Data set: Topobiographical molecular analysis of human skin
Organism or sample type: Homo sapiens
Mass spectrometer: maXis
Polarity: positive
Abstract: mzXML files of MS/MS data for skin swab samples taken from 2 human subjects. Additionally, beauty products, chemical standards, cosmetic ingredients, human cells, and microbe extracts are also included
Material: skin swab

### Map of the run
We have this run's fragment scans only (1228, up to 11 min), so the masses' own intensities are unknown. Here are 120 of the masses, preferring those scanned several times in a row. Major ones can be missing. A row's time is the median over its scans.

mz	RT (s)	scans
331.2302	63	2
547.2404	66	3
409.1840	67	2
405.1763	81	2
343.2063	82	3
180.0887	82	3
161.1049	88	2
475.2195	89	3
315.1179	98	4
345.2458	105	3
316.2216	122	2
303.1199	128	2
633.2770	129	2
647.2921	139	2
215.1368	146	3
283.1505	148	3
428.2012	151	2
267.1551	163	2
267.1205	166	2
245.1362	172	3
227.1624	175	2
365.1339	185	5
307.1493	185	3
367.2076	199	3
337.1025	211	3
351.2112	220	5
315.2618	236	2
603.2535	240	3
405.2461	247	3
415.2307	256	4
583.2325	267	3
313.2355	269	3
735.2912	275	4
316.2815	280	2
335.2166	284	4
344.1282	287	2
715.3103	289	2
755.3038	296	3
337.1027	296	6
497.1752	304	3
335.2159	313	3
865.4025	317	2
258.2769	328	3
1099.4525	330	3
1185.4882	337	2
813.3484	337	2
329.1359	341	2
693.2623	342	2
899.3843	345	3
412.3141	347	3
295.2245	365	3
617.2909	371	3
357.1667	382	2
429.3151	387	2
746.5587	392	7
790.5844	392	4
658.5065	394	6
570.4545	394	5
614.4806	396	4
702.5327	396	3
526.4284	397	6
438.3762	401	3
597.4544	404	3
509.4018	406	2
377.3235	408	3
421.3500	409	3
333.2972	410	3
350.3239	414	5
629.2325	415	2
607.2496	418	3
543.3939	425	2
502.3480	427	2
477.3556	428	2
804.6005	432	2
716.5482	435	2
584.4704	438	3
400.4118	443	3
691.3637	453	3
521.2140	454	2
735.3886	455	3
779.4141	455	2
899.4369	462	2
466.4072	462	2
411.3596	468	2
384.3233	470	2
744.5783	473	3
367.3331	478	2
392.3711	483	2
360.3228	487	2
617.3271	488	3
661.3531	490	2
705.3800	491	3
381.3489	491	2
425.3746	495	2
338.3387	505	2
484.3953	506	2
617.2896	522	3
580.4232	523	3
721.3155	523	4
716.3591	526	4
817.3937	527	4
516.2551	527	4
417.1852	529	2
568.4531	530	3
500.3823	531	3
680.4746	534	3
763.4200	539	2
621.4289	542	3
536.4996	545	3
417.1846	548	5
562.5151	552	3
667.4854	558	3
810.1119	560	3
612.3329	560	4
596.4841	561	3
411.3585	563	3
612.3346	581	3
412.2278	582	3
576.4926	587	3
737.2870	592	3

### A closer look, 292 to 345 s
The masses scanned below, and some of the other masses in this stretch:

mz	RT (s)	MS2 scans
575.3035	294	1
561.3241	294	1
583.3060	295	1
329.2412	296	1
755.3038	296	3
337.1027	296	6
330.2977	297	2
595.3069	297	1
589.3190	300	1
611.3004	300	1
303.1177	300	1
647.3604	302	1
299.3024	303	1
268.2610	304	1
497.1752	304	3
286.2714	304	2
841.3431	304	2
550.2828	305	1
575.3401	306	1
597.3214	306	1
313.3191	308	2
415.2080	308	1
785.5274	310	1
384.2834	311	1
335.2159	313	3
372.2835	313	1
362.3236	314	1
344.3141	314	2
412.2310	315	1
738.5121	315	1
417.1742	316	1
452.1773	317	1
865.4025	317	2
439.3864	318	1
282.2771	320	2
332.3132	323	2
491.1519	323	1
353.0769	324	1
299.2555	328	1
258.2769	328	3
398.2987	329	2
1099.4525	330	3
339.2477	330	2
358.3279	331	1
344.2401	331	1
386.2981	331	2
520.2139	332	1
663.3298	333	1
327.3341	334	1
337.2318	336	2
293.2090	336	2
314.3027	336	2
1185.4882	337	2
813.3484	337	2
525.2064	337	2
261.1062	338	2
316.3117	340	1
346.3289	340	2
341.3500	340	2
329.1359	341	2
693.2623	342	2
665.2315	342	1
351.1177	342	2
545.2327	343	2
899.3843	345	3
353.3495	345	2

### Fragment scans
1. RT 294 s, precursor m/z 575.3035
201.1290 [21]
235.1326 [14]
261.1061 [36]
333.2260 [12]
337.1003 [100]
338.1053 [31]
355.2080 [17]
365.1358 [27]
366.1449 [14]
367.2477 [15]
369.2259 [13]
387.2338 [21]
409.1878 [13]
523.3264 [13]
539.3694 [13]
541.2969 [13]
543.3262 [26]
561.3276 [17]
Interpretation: Ion formula C28H47O12+; adduct and structure open. A better scan would help confirm this. Much of the strong signal is not assigned to this ion.

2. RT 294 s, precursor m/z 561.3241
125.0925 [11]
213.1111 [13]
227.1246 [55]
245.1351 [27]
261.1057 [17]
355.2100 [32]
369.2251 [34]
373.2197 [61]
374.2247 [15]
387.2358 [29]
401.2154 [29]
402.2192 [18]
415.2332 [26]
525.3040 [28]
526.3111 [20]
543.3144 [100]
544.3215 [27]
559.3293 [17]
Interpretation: Best ion formula, uncertain: C28H49O11+.
Peak formulas, by exact mass:
  543.3144 = C28H47O10+ (H2O lost)
  525.3040 = C28H45O9+ (2 H2O lost)
  415.2332 = C21H35O8+
  401.2154 = C20H33O8+
  387.2358 = C20H35O7+
  373.2197 = C19H33O7+
  369.2251 = C20H33O6+
  355.2100 = C19H31O6+
  245.1351 = C12H21O5+
  227.1246 = C12H19O4+
  213.1111 = C11H17O4+

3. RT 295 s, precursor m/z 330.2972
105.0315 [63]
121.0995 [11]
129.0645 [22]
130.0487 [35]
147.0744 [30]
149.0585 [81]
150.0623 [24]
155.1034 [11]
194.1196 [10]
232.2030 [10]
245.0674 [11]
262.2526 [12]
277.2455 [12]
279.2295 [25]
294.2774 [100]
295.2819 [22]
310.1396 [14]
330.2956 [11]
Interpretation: Best ion formula, uncertain: C19H40NO3+. A better scan would help confirm this.

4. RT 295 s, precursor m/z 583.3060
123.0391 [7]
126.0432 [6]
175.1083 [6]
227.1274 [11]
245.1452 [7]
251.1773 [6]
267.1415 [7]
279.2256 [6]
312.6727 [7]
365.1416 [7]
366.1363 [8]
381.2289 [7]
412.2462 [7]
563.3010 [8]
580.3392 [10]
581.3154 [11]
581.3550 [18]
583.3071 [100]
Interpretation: Ion formula C28H48NaO11+; adduct and structure open. Another ion of the same compound would help confirm this. (p = 0.91).
Peak formulas, by exact mass:
  583.3071 = precursor
  381.2289 = C21H33O6+
  279.2256 = C16H32NaO2+
  267.1415 = C11H23O7+
  227.1274 = C12H19O4+
  175.1083 = C10H16NaO+
  123.0391 = C5H8NaO2+

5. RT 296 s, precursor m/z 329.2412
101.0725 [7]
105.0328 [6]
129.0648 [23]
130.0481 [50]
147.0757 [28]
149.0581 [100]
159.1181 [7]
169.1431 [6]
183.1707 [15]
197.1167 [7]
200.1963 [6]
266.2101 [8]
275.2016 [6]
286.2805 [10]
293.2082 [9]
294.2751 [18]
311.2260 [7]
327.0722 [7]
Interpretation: Tentatively 5-amino-2-(dodecanoylamino)-5-oxopentanoic acid, CCCCCCCCCCCC(=O)NC(CCC(N)=O)C(=O)O or a related isomer (C17H32N2O4, [M+H]+). A better scan would help confirm this. (p = 0.52).
Peak formulas, by exact mass:
  266.2101 = C16H28NO2+ (CH5NO2 lost)
  197.1167 = C11H17O3+
  149.0581 = C9H9O2+
  147.0757 = C5H11N2O3+
  130.0481 = C5H8NO3+
  129.0648 = C5H9N2O2+
  105.0328 = C7H5O+

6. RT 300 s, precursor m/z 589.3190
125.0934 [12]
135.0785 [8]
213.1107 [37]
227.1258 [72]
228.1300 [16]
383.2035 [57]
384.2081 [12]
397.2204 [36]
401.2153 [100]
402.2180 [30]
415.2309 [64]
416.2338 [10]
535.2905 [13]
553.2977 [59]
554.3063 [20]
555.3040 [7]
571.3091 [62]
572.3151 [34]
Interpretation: Best ion formula, uncertain: C29H49O12+.
Peak formulas, by exact mass:
  571.3091 = C29H47O11+ (H2O lost)
  553.2977 = C29H45O10+ (2 H2O lost)
  535.2905 = C29H43O9+ (3 H2O lost)
  415.2309 = C21H35O8+
  401.2153 = C20H33O8+
  397.2204 = C21H33O7+
  383.2035 = C20H31O7+
  227.1258 = C12H19O4+
  213.1107 = C11H17O4+
  135.0785 = C9H11O+

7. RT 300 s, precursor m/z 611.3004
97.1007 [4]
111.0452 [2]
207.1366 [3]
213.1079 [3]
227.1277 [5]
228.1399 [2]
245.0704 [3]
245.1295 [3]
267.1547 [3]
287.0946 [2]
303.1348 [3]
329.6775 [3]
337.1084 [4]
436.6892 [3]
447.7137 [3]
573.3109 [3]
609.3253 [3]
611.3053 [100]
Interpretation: Best ion formula, uncertain: C29H48NaO12+.
Peak formulas, by exact mass:
  611.3053 = precursor
  287.0946 = C9H19O10+
  227.1277 = C12H19O4+
  213.1079 = C9H18NaO4+
  111.0452 = C6H7O2+
  97.1007 = C7H13+

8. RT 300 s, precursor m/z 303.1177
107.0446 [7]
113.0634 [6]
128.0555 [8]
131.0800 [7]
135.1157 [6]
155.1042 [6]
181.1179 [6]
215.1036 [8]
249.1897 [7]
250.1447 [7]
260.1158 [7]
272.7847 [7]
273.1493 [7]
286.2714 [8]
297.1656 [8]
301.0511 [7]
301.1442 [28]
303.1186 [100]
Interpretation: Best ion formula, uncertain: C15H20NaO5+. Another ion of the same compound would help confirm this.

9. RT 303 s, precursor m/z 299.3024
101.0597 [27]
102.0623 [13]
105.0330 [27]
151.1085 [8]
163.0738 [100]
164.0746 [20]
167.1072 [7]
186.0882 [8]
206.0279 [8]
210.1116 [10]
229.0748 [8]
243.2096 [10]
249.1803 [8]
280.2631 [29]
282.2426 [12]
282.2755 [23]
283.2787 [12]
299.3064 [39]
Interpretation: Best ion formula, uncertain: C18H39N2O+. A better scan would help confirm this. Much of the strong signal is not assigned to this ion.

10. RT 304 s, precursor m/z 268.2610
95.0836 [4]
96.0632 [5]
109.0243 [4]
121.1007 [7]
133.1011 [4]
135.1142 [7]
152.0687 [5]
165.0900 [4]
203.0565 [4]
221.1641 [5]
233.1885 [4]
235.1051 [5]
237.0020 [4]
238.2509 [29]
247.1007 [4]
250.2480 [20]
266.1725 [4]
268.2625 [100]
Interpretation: Best ion formula, uncertain: C17H34NO+. A better scan would help confirm this.

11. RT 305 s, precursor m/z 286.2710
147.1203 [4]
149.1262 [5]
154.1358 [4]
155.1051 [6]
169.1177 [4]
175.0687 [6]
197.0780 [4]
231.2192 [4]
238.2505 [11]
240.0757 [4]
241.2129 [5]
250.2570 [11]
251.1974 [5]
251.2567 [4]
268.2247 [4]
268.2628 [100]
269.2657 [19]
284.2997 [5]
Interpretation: Best ion formula, uncertain: C17H36NO2+. A better scan would help confirm this. (p = 0.87).
Peak formulas, by exact mass:
  268.2628 = C17H34NO+ (H2O lost)
  241.2129 = C15H29O2+ (C2H7N lost)
  238.2505 = C16H32N+ (CH4O2 lost)
  155.1051 = C9H15O2+

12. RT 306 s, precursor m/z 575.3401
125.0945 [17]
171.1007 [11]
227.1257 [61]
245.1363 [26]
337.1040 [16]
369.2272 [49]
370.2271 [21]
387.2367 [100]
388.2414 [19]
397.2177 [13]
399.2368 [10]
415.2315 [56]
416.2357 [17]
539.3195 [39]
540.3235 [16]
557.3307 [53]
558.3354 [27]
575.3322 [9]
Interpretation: Best ion formula, uncertain: C29H51O11+.
Peak formulas, by exact mass:
  557.3307 = C29H49O10+ (H2O lost)
  539.3195 = C29H47O9+ (2 H2O lost)
  415.2315 = C21H35O8+
  399.2368 = C21H35O7+
  397.2177 = C21H33O7+
  387.2367 = C20H35O7+
  369.2272 = C20H33O6+
  245.1363 = C12H21O5+
  227.1257 = C12H19O4+
  171.1007 = C9H15O3+
  125.0945 = C8H13O+

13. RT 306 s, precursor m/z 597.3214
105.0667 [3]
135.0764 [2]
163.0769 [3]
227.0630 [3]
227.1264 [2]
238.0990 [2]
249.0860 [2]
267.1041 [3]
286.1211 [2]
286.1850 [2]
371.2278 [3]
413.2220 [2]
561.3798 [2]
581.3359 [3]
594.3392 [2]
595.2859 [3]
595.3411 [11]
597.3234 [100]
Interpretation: Ion formula C29H50NaO11+; adduct and structure open. Another ion of the same compound would help confirm this.

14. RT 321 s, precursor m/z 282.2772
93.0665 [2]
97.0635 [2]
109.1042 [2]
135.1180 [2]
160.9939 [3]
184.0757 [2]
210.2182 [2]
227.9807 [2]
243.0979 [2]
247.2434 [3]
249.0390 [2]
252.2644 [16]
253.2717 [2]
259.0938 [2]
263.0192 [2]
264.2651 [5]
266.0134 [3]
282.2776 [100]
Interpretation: Best ion formula, uncertain: C18H36NO+. (p = 0.87).
Peak formulas, by exact mass:
  282.2776 = precursor
  264.2651 = C18H34N+ (H2O lost)
  252.2644 = C17H34N+ (CH2O lost)
  247.2434 = C18H31+ (H2O + NH3 lost)
  210.2182 = C14H28N+ (C4H8O lost)
  135.1180 = C10H15+
  97.0635 = C6H9O+

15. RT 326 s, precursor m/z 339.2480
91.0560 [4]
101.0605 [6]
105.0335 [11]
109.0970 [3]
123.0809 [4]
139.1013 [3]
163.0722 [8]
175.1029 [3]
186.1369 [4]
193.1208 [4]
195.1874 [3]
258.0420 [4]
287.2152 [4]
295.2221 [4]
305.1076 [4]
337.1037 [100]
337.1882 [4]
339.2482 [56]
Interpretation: Best ion formula, uncertain: C18H36NaO4+. A better scan would help confirm this.

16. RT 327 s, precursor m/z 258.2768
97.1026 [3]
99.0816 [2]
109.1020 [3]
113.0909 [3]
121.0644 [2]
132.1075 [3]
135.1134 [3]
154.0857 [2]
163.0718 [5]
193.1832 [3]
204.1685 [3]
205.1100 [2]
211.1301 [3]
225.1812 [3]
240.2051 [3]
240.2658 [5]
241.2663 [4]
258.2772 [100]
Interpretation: Best ion formula, uncertain: C16H36NO+. A better scan would help confirm this.

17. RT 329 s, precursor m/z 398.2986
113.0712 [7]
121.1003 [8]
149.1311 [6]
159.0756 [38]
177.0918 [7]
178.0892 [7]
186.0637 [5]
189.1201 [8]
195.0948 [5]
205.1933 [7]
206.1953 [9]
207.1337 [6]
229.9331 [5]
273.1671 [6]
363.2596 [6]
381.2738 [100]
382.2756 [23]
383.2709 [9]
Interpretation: Best ion formula, uncertain: C21H40N3O4+. (p = 0.58).
Peak formulas, by exact mass:
  381.2738 = C21H37N2O4+ (NH3 lost)
  363.2596 = C21H35N2O3+ (H2O + NH3 lost)
  207.1337 = C8H19N2O4+
  205.1933 = C15H25+
  189.1201 = C8H17N2O3+
  177.0918 = C11H13O2+
  159.0756 = C6H11N2O3+
  149.1311 = C11H17+
  121.1003 = C9H13+
  113.0712 = C5H9N2O+

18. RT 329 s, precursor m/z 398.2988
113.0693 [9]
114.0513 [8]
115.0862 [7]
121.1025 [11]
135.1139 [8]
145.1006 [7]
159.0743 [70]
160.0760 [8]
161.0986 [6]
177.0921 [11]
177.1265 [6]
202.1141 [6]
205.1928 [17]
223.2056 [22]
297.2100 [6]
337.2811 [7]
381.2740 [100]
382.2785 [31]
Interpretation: Likely formula C21H39N3O4 ([M+H]+, ion C21H40N3O4+). (p = 0.89). Class: Carboxylic acids and derivatives.
Peak formulas, by exact mass:
  381.2740 = C21H37N2O4+ (NH3 lost)
  337.2811 = C20H37N2O2+ (CH3NO2 lost)
  223.2056 = C15H27O+
  205.1928 = C15H25+
  177.1265 = C12H17O+
  159.0743 = C6H11N2O3+
  145.1006 = C11H13+
  135.1139 = C5H15N2O2+
  115.0862 = C5H11N2O+
  113.0693 = C5H9N2O+

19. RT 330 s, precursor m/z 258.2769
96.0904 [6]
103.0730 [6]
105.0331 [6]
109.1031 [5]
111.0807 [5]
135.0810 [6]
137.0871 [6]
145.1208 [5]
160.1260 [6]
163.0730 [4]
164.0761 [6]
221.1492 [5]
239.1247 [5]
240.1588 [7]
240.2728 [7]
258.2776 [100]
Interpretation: Best ion formula, uncertain: C16H36NO+. A better scan would help confirm this.

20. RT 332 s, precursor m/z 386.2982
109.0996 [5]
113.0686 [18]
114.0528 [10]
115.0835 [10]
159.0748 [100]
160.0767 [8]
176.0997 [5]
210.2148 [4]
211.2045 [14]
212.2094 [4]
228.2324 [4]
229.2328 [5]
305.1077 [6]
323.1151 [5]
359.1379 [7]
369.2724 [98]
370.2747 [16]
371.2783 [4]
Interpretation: Best ion formula, uncertain: C20H40N3O4+. A better scan would help confirm this. (p = 0.85).
Peak formulas, by exact mass:
  369.2724 = C20H37N2O4+ (NH3 lost)
  211.2045 = C14H27O+
  159.0748 = C6H11N2O3+
  114.0528 = C5H8NO2+
  113.0686 = C5H9N2O+
  109.0996 = C8H13+

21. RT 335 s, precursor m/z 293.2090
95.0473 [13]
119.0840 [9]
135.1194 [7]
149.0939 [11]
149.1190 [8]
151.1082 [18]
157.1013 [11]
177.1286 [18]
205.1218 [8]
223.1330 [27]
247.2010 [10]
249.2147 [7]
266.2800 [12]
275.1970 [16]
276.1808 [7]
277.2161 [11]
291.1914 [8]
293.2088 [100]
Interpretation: Best ion formula, uncertain: C18H29O3+. A better scan would help confirm this.

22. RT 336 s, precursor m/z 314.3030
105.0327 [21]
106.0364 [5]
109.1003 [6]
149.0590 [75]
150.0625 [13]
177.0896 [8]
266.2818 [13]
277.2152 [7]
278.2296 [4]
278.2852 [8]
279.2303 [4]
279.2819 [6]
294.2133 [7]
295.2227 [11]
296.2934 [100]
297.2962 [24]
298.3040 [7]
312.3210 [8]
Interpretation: Likely formula C19H39NO2 ([M+H]+, ion C19H40NO2+).

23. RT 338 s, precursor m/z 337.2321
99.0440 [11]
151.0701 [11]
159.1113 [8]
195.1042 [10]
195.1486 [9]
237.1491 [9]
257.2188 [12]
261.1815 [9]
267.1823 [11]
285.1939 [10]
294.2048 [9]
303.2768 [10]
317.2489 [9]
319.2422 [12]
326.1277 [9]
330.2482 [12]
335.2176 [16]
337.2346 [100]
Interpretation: Best ion formula, uncertain: C18H34NaO4+. Another ion of the same compound would help confirm this.

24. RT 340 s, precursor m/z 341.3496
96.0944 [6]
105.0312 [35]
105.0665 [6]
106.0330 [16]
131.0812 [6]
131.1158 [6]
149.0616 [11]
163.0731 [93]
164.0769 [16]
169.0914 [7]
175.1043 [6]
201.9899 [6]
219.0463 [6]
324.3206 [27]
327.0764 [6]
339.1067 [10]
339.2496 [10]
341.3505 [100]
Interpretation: Best ion formula, uncertain: C21H45N2O+. A better scan would help confirm this. Much of the strong signal is not assigned to this ion.

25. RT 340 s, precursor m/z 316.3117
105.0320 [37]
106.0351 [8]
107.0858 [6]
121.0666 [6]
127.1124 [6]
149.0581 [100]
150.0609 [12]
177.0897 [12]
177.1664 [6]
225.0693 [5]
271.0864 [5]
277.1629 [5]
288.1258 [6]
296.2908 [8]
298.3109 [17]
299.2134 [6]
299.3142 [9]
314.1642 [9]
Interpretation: Best ion formula, uncertain: C19H40NO2+. What was isolated is the M+2 isotope of that ion.

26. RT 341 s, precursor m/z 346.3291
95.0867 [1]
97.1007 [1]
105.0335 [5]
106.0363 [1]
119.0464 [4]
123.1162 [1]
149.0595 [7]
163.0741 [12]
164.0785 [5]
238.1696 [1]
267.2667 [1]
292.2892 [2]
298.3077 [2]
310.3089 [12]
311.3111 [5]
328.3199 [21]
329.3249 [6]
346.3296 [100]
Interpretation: Best ion formula, uncertain: C20H44NO3+. A better scan would help confirm this.

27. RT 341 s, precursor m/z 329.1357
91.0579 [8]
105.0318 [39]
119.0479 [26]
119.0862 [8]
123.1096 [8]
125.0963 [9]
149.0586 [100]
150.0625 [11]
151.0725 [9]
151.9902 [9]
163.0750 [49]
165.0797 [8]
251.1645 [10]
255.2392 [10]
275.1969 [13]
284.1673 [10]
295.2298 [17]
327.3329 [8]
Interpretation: Best ion formula, uncertain: C19H21O5+. (p = 0.63).
Peak formulas, by exact mass:
  163.0750 = C10H11O2+
  149.0586 = C9H9O2+
  125.0963 = C8H13O+
  119.0862 = C9H11+
  119.0479 = C8H7O+
  105.0318 = C7H5O+

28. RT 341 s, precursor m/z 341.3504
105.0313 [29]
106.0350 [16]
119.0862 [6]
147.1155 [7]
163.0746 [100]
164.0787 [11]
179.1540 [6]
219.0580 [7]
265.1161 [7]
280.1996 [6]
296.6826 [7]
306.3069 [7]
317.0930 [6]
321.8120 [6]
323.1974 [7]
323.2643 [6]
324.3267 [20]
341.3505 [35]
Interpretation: Best ion formula, uncertain: C21H45N2O+. A better scan would help confirm this. Much of the strong signal is not assigned to this ion.

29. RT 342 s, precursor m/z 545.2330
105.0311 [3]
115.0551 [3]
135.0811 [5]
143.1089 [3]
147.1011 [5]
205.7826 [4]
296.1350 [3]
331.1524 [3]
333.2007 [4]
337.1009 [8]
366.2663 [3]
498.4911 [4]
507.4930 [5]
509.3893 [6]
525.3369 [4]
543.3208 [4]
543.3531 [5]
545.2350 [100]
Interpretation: Best ion formula, uncertain: C27H38NaO10+. Another ion of the same compound would help confirm this.

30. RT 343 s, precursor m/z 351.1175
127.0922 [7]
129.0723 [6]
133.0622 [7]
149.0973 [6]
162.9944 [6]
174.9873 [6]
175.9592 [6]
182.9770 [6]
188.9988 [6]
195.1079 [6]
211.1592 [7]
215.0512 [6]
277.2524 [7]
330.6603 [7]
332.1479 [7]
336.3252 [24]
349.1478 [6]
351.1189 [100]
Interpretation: Best ion formula, uncertain: C19H20NaO5+. Another ion of the same compound would help confirm this.

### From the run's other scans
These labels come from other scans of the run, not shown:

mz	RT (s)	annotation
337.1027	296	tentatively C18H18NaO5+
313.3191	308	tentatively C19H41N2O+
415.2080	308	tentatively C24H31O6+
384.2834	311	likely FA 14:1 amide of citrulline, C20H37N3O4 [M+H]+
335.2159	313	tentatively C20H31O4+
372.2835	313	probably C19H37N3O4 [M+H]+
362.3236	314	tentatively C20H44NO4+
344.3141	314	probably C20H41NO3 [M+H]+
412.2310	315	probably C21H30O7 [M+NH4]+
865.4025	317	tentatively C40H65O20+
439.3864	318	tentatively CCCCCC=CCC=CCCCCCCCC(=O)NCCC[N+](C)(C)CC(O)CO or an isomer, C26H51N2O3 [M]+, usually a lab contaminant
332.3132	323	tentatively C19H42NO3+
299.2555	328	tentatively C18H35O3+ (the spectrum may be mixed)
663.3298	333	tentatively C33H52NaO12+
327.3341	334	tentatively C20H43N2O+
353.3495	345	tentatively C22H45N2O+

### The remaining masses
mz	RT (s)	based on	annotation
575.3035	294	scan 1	probably C28H47O12+ (the spectrum may be mixed)
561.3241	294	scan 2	tentatively C28H49O11+
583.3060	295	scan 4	probably C28H48NaO11+
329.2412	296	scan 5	tentatively 5-amino-2-(dodecanoylamino)-5-oxopentanoic acid or an isomer, C17H32N2O4 [M+H]+
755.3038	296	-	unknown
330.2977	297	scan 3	tentatively C19H40NO3+
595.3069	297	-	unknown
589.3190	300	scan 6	tentatively C29H49O12+
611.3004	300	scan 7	tentatively C29H48NaO12+
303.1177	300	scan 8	tentatively C15H20NaO5+
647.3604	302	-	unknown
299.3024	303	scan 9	tentatively C18H39N2O+ (the spectrum may be mixed)
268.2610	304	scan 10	tentatively C17H34NO+
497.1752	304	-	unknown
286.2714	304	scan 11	tentatively C17H36NO2+
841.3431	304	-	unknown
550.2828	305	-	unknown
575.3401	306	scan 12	tentatively C29H51O11+
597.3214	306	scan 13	probably C29H50NaO11+
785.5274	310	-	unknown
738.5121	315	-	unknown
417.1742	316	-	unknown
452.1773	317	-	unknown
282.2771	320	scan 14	tentatively C18H36NO+
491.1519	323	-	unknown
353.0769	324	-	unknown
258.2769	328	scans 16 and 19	tentatively C16H36NO+
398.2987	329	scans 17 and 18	probably C21H39N3O4 [M+H]+
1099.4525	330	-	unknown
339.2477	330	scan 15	tentatively C18H36NaO4+
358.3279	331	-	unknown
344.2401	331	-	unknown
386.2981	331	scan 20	tentatively C20H40N3O4+
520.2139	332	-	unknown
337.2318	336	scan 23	tentatively C18H34NaO4+
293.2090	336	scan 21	tentatively C18H29O3+
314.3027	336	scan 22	probably C19H39NO2 [M+H]+
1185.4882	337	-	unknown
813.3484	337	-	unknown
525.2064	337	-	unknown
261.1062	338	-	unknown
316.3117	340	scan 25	perhaps an isotope peak of C19H40NO2+
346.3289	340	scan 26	tentatively C20H44NO3+
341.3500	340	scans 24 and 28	tentatively C21H45N2O+ (the spectrum may be mixed)
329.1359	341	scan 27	tentatively C19H21O5+
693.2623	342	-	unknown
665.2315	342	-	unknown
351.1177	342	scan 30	tentatively C19H20NaO5+
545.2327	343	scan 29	tentatively C27H38NaO10+
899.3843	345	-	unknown